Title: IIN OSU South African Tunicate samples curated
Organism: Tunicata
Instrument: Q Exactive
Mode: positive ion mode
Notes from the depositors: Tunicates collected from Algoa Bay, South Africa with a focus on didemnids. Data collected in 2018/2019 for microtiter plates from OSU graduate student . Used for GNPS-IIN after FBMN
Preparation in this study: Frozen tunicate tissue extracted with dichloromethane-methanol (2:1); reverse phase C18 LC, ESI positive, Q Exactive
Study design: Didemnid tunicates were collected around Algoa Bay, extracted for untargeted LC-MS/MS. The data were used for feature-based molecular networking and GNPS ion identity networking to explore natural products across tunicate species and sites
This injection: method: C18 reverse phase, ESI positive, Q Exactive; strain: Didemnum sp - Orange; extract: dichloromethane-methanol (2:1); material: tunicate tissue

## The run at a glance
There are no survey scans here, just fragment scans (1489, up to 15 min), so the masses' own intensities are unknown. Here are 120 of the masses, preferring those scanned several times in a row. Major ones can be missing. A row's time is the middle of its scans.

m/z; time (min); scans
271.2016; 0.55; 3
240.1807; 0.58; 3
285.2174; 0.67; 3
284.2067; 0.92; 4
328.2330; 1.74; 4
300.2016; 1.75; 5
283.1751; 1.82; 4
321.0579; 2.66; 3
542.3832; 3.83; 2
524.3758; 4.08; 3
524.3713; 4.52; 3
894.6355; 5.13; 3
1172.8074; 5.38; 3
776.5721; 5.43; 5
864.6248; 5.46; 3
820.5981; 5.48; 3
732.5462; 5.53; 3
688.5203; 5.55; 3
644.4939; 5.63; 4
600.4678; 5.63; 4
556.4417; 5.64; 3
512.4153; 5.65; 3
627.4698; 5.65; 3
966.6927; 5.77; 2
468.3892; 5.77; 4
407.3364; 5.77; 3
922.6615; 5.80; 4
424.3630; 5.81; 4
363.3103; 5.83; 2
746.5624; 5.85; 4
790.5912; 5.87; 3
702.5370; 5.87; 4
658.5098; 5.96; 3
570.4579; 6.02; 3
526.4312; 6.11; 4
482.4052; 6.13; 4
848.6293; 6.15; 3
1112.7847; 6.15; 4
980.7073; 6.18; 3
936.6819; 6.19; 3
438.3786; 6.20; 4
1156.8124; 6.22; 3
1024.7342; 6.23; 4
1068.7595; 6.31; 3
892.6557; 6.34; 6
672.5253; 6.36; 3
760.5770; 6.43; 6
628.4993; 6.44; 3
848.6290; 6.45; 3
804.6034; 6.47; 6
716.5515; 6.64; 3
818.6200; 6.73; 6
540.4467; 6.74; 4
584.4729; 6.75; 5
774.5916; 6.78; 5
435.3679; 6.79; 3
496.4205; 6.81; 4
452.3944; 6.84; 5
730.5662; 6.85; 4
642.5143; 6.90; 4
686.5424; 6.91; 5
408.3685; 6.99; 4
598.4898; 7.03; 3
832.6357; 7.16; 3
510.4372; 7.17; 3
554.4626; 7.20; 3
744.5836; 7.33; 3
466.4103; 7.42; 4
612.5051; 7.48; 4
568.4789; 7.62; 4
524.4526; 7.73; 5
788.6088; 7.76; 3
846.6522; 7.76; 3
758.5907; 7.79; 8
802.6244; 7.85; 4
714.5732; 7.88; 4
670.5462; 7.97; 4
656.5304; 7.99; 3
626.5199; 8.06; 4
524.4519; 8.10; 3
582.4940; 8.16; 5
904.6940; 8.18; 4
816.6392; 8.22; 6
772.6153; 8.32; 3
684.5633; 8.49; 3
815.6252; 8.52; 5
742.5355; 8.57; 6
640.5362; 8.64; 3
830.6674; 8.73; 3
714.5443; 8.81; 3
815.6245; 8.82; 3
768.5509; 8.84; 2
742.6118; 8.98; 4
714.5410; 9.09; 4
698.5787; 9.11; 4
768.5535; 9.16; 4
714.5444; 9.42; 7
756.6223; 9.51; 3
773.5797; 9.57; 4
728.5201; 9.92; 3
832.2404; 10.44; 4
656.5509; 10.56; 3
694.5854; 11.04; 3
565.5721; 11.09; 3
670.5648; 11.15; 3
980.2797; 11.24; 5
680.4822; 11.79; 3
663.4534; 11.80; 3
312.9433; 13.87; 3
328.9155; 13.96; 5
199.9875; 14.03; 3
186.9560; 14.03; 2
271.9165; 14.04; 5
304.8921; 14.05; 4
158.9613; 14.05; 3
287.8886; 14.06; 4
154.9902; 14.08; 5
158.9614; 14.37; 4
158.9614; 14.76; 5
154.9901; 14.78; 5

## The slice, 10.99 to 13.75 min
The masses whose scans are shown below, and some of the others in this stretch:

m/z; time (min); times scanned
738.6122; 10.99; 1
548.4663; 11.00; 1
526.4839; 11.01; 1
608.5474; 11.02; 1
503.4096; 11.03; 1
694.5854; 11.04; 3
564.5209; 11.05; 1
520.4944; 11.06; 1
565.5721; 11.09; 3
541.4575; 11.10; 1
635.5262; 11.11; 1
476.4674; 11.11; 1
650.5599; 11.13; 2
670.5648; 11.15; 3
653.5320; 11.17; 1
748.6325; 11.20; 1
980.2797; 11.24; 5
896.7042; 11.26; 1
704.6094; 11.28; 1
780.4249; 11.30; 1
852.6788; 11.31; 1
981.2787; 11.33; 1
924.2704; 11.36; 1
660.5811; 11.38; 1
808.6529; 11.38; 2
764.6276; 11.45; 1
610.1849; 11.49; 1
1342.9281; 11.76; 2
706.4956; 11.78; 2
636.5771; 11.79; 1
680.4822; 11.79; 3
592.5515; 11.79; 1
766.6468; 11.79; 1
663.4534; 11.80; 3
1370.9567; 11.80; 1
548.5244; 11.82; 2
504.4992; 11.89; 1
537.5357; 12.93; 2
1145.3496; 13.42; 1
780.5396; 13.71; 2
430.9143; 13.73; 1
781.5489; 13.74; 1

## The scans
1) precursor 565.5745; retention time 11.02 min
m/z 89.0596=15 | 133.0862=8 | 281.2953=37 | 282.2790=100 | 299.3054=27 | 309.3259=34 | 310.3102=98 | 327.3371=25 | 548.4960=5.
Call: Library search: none. No formula scored well. By mass alone: 89.0596 C4H9O2+. Commonly read as 89.0596 (polyethylene glycol unit), though other structures fit.

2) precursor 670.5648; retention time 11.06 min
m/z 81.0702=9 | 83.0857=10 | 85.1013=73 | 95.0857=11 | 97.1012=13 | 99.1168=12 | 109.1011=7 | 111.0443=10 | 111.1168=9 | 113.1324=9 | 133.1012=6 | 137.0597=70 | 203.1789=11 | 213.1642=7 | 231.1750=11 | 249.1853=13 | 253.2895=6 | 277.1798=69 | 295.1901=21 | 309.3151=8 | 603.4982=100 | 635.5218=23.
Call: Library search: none. No formula scored well. By mass alone: 113.1324 C8H17+, 111.1168 C8H15+, 111.0443 C6H7O2+, 109.1011 C8H13+, 99.1168 C7H15+, 97.1012 C7H13+, 95.0857 C7H11+, 85.1013 C6H13+, 83.0857 C6H11+, 81.0702 C6H9+.

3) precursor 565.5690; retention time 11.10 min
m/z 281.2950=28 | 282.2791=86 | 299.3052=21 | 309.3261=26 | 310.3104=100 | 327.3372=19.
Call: [M+H]+ of C36H72N2O2; probably N-[2-(hexadecanoylamino)ethyl]octadecanamide, CCCCCCCCCCCCCCCCCC(=O)NCCNC(=O)CCCCCCCCCCCCCCC or a near isomer.
Fragment ions:
  327.3372 C20H43N2O+
  310.3104 C20H40NO+
  309.3261 C20H41N2+
  299.3052 C18H39N2O+
  282.2791 C18H36NO+
  281.2950 C18H37N2+

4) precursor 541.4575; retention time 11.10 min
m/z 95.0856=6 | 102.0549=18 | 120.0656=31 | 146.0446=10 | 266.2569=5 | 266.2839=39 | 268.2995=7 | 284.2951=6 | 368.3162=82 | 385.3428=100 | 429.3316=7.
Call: Best ion formula, uncertain: C31H61N2O5+.
Fragment ions:
  429.3316 C23H45N2O5+
  385.3428 C22H45N2O3+
  368.3162 C22H42NO3+
  284.2951 C18H38NO+
  268.2995 C18H38N+
  266.2839 C18H36N+
  146.0446 C5H8NO4+
  120.0656 C4H10NO3+
  102.0549 C4H8NO2+
  95.0856 C7H11+

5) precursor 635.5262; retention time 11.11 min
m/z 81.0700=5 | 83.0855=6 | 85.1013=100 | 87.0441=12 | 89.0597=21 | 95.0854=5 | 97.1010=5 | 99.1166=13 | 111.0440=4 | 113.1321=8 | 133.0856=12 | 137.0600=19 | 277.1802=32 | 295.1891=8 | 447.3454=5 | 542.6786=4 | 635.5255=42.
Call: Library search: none. No formula scored well. By mass alone: 113.1321 C8H17+, 99.1166 C7H15+, 97.1010 C7H13+, 95.0854 C7H11+, 89.0597 C4H9O2+, 87.0441 C4H7O2+, 85.1013 C6H13+, 83.0855 C6H11+, 81.0700 C6H9+. Commonly read as 89.0597 (polyethylene glycol unit), though other structures fit.

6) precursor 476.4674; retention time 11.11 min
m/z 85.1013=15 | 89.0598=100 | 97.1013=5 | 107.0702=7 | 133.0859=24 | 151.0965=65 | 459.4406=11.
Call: Tentatively 2-[2-(2-docosoxyethoxy)ethoxy]ethanol, CCCCCCCCCCCCCCCCCCCCCCOCCOCCOCCO or a related isomer (C28H58O4, [M+NH4]+).
Fragment ions:
  459.4406 C28H59O4+ (loss of NH3)
  151.0965 C6H15O4+
  107.0702 C4H11O3+
  97.1013 C7H13+
  85.1013 C6H13+

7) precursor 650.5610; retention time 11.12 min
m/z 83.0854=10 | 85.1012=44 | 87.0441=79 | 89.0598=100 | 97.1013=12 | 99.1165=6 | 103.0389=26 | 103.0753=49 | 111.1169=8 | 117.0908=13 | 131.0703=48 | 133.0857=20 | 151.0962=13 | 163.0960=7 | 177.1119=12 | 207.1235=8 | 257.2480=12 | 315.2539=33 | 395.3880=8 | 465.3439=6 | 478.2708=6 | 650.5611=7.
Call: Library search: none. No formula scored well. By mass alone: 131.0703 C6H11O3+, 111.1169 C8H15+, 103.0753 C5H11O2+, 103.0389 C4H7O3+, 99.1165 C7H15+, 97.1013 C7H13+, 89.0598 C4H9O2+, 87.0441 C4H7O2+, 85.1012 C6H13+, 83.0854 C6H11+. Commonly read as 89.0598 (polyethylene glycol unit), though other structures fit.

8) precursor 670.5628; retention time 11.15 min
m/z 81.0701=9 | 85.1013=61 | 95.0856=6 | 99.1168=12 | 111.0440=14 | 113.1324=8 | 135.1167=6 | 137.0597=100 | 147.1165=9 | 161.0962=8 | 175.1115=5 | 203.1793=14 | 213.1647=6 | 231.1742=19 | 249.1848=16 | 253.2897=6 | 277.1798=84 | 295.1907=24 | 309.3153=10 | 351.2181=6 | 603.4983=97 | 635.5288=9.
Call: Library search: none. Tentative formulas, best first: C39H76NO7+ 0.70. If right, neutral C39H75NO7, [M+H]+. If C39H76NO7+: assigned product ions: 603.4983 C38H67O5+, 351.2181 C20H31O5+, 309.3153 C21H41O+, 295.1907 C17H27O4+, 277.1798 C17H25O3+, 253.2897 C18H37+, 249.1848 C16H25O2+, 231.1742 C16H23O+, 213.1647 C16H21+, 203.1793 C15H23+, 175.1115 C12H15O+, 161.0962 C11H13O+, 147.1165 C11H15+, 137.0597 C8H9O2+, 135.1167 C10H15+, 113.1324 C8H17+, 111.0440 C6H7O2+, 99.1168 C7H15+, 95.0856 C7H11+, 85.1013 C6H13+, 81.0701 C6H9+.

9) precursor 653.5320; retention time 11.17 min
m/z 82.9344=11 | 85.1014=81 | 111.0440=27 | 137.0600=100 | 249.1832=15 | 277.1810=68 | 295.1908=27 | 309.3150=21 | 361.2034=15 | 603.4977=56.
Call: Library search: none. Tentative formulas, best first: C39H73O7+ 0.19. By mass alone: 111.0440 C6H7O2+, 85.1014 C6H13+.

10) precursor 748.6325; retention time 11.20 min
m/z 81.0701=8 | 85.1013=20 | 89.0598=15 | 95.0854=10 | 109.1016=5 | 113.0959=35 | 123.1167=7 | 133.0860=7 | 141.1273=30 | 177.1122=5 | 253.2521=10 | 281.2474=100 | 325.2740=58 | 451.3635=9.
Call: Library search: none. Tentative formulas, best first: C41H87N3O6P+ 0.48. By mass alone: 141.1273 C9H17O+, 123.1167 C9H15+, 113.0959 C7H13O+, 109.1016 C8H13+, 95.0854 C7H11+, 89.0598 C4H9O2+, 85.1013 C6H13+, 81.0701 C6H9+.

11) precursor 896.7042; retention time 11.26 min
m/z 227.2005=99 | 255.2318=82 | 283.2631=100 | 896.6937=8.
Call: Tentatively CCCCCCCCCCCCCCCC(=O)OCCOCCOCCOCCOCCOCCOCCOCCOCCOCCOC(=O)CCCCCCCCCCC or a related isomer (C48H94O13, [M+NH4]+). Class: Glycerolipids.
Fragment ions:
  896.6937 C48H98NO13+ precursor
  283.2631 C18H35O2+
  255.2318 C16H31O2+
  227.2005 C14H27O2+

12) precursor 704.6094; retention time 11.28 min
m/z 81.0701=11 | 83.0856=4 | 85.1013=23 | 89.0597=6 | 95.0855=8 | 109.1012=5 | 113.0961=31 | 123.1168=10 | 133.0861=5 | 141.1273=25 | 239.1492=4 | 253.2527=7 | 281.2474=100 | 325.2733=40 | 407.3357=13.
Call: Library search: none. Tentative formulas, best first: C44H83NO3P+ 0.09. By mass alone: 141.1273 C9H17O+, 123.1168 C9H15+, 113.0961 C7H13O+, 109.1012 C8H13+, 95.0855 C7H11+, 89.0597 C4H9O2+, 85.1013 C6H13+, 81.0701 C6H9+.

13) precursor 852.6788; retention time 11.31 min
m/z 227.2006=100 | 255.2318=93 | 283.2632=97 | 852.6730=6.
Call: C46H94NO12+; most likely C46H90O12 as [M+NH4]+. No structure assigned. Class: Glycerolipids.
Fragment ions:
  852.6730 C46H94NO12+ precursor
  283.2632 C18H35O2+
  255.2318 C16H31O2+
  227.2006 C14H27O2+
Ranked candidates for C46H90O12 [M+NH4]+:
  CCCCCCCCCCCCCCCC(=O)OCCOCCOCCOCCOCCOCCOCCOCCOCCOC(=O)CCCCCCCCCCC: 48%
  CCCCCCCCCCCCCC(=O)OCCOCCOCCOCCOCCOCCOCCOCCOCCOC(=O)CCCCCCCCCCCCC (in silico): 6%
  other: 46%

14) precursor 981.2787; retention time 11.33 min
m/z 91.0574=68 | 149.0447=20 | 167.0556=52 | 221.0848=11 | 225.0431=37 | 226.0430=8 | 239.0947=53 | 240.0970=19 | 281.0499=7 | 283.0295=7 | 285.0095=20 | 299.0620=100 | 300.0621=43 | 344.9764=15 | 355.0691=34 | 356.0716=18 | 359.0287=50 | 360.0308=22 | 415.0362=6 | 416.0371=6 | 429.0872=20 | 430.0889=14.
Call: Likely siloxane background ion.

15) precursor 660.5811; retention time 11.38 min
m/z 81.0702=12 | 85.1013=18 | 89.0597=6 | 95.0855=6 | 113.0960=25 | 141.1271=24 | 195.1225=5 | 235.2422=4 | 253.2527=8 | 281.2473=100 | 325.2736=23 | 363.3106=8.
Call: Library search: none. No formula scored well. By mass alone: 113.0960 C7H13O+, 95.0855 C7H11+, 89.0597 C4H9O2+, 85.1013 C6H13+, 81.0702 C6H9+.

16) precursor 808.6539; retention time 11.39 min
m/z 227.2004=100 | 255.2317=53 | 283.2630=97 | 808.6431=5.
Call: Tentatively CCCCCCCCCCCCCCCC(=O)OCCOCCOCCOCCOCCOCCOCCOCCOC(=O)CCCCCCCCCCC or a related isomer (C44H86O11, [M+NH4]+).
Fragment ions:
  808.6431 C44H90NO11+ precursor
  283.2630 C18H35O2+
  255.2317 C16H31O2+
  227.2004 C14H27O2+

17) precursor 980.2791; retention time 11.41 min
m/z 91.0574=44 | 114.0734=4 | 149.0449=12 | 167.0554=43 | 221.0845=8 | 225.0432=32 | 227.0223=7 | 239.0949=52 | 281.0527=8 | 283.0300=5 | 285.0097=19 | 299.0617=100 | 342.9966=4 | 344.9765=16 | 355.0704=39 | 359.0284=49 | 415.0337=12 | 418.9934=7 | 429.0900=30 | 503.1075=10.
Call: Likely siloxane background ion.

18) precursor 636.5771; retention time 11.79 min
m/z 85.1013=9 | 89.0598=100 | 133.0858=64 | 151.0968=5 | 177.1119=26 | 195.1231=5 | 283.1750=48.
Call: Tentatively CCCCCCCCCCCCCCCCCCOCCOCCOCCOCCOCCOCCOCCCCCC or a related isomer (C36H74O7, [M+NH4]+).
Fragment ions:
  283.1750 C12H27O7+
  195.1231 C8H19O5+
  151.0968 C6H15O4+
  85.1013 C6H13+

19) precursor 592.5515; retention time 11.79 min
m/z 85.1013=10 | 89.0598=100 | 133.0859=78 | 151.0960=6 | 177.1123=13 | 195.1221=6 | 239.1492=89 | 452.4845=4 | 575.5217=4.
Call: C34H74NO6+; most likely C34H70O6 as [M+NH4]+. No structure assigned.
Fragment ions:
  575.5217 C34H71O6+ (loss of NH3)
  239.1492 C10H23O6+
  195.1221 C8H19O5+
  151.0960 C6H15O4+
  85.1013 C6H13+
Ranked candidates for C34H70O6 [M+NH4]+:
  CCCCCCCCCCCCCCCCCCCCCCCCOCCOCCOCCOCCOCCO (in silico): 12%
  CCCCCCCCCCCCOCCOCCOCCOCCOCCOCCCCCCCCCCCC: 12%
  other: 76%

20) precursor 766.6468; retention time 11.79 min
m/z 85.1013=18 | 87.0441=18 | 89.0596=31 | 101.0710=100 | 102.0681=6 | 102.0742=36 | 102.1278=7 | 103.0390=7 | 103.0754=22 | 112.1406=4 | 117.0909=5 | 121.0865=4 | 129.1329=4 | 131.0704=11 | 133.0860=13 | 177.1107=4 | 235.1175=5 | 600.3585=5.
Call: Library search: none. No formula scored well. By mass alone: 131.0704 C6H11O3+, 117.0909 C6H13O2+, 103.0754 C5H11O2+, 103.0390 C4H7O3+, 102.1278 C6H16N+, 101.0710 C4H9N2O+, 89.0596 C4H9O2+, 87.0441 C4H7O2+, 85.1013 C6H13+. Commonly read as 89.0596 (polyethylene glycol unit), though other structures fit.

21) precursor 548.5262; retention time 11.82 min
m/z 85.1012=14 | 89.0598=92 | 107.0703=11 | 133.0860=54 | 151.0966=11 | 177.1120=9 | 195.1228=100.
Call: Best ion formula, uncertain: C32H70NO5+.
Fragment ions:
  195.1228 C8H19O5+
  151.0966 C6H15O4+
  107.0703 C4H11O3+
  85.1012 C6H13+
Ranked candidates for C32H66O5 [M+NH4]+:
  CCCCCCCCCCCCCCCCCCCCCCCCOCCOCCOCCOCCO (in silico): 15%
  other: 85%

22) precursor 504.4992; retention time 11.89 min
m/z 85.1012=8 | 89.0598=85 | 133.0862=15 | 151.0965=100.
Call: C30H66NO4+; most likely C30H62O4 as [M+NH4]+. No structure assigned. Class: Organooxygen compounds.
Fragment ions:
  151.0965 C6H15O4+
  85.1012 C6H13+
Ranked candidates for C30H62O4 [M+NH4]+:
  2-[2-(2-tetracosoxyethoxy)ethoxy]ethanol, CCCCCCCCCCCCCCCCCCCCCCCCOCCOCCOCCO: 45%
  1-[2-[2-(2-dodecoxyethoxy)ethoxy]ethoxy]dodecane, CCCCCCCCCCCCOCCOCCOCCOCCCCCCCCCCCC: 17%
  other: 38%

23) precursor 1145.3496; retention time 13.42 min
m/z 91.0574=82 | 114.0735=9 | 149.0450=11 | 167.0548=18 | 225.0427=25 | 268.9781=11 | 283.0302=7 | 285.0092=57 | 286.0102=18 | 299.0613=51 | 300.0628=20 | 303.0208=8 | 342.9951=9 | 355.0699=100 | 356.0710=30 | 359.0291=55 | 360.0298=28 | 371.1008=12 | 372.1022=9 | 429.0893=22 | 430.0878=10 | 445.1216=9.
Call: Likely siloxane background ion.

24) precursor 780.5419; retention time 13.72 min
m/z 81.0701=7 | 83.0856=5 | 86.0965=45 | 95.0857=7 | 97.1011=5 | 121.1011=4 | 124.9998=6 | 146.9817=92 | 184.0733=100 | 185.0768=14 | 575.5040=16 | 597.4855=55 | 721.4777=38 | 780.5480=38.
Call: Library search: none. No formula scored well. By mass alone: 95.0857 C7H11+, 86.0965 C5H12N+, 81.0701 C6H9+.

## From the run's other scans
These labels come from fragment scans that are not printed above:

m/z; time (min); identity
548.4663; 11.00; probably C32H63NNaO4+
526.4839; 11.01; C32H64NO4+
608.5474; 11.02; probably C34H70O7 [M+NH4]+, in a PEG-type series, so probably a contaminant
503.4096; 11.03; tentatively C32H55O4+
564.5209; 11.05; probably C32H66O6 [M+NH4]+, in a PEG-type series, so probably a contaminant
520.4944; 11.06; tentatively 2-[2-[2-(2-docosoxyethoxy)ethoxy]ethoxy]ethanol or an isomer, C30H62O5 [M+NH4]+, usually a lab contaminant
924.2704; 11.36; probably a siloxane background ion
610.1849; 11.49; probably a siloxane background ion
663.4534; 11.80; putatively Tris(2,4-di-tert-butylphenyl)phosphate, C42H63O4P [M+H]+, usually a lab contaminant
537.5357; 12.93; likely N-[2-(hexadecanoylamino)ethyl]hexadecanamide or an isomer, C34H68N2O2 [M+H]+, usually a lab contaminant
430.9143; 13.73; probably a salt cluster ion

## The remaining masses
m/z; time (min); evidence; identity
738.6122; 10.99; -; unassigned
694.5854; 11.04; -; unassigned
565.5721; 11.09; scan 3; likely N-[2-(hexadecanoylamino)ethyl]octadecanamide or an isomer, C36H72N2O2 [M+H]+, usually a lab contaminant
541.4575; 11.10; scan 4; tentatively C31H61N2O5+
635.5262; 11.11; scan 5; unassigned
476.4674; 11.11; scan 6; tentatively 2-[2-(2-docosoxyethoxy)ethoxy]ethanol or an isomer, C28H58O4 [M+NH4]+, usually a lab contaminant
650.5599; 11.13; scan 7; unassigned
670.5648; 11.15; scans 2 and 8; unassigned
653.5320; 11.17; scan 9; unassigned
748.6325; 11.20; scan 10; unassigned
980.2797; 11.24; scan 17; probably a siloxane background ion
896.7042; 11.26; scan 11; tentatively CCCCCCCCCCCCCCCC(=O)OCCOCCOCCOCCOCCOCCOCCOCCOCCOCCOC(=O)CCCCCCCCCCC or an isomer, C48H94O13 [M+NH4]+, usually a lab contaminant
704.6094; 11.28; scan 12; unassigned
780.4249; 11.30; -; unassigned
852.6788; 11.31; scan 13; probably C46H90O12 [M+NH4]+
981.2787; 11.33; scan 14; probably a siloxane background ion
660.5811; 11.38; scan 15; unassigned
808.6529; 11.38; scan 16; tentatively CCCCCCCCCCCCCCCC(=O)OCCOCCOCCOCCOCCOCCOCCOCCOC(=O)CCCCCCCCCCC or an isomer, C44H86O11 [M+NH4]+, usually a lab contaminant
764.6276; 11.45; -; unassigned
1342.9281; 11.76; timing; probably [2M+NH4]+ of the molecule that gives 663.4534 (putatively Tris(2,4-di-tert-butylphenyl)phosphate), usually a lab contaminant
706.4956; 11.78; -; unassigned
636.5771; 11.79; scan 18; tentatively CCCCCCCCCCCCCCCCCCOCCOCCOCCOCCOCCOCCOCCCCCC or an isomer, C36H74O7 [M+NH4]+, usually a lab contaminant
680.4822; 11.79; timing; probably [M+NH4]+ of the molecule that gives 663.4534 (putatively Tris(2,4-di-tert-butylphenyl)phosphate), usually a lab contaminant
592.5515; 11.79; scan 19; probably C34H70O6 [M+NH4]+
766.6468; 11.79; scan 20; unassigned
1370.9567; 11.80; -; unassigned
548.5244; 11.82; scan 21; tentatively C32H70NO5+
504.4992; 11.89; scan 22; probably C30H62O4 [M+NH4]+
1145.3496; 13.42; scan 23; probably a siloxane background ion
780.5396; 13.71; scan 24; unassigned
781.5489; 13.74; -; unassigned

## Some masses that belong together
- At 11.80 min, 3 masses probably come from one molecule, putatively Tris(2,4-di-tert-butylphenyl)phosphate (C42H63O4P), usually a lab contaminant: 663.4534 [M+H]+, 680.4822 [M+NH4]+ and 1342.9281 [2M+NH4]+.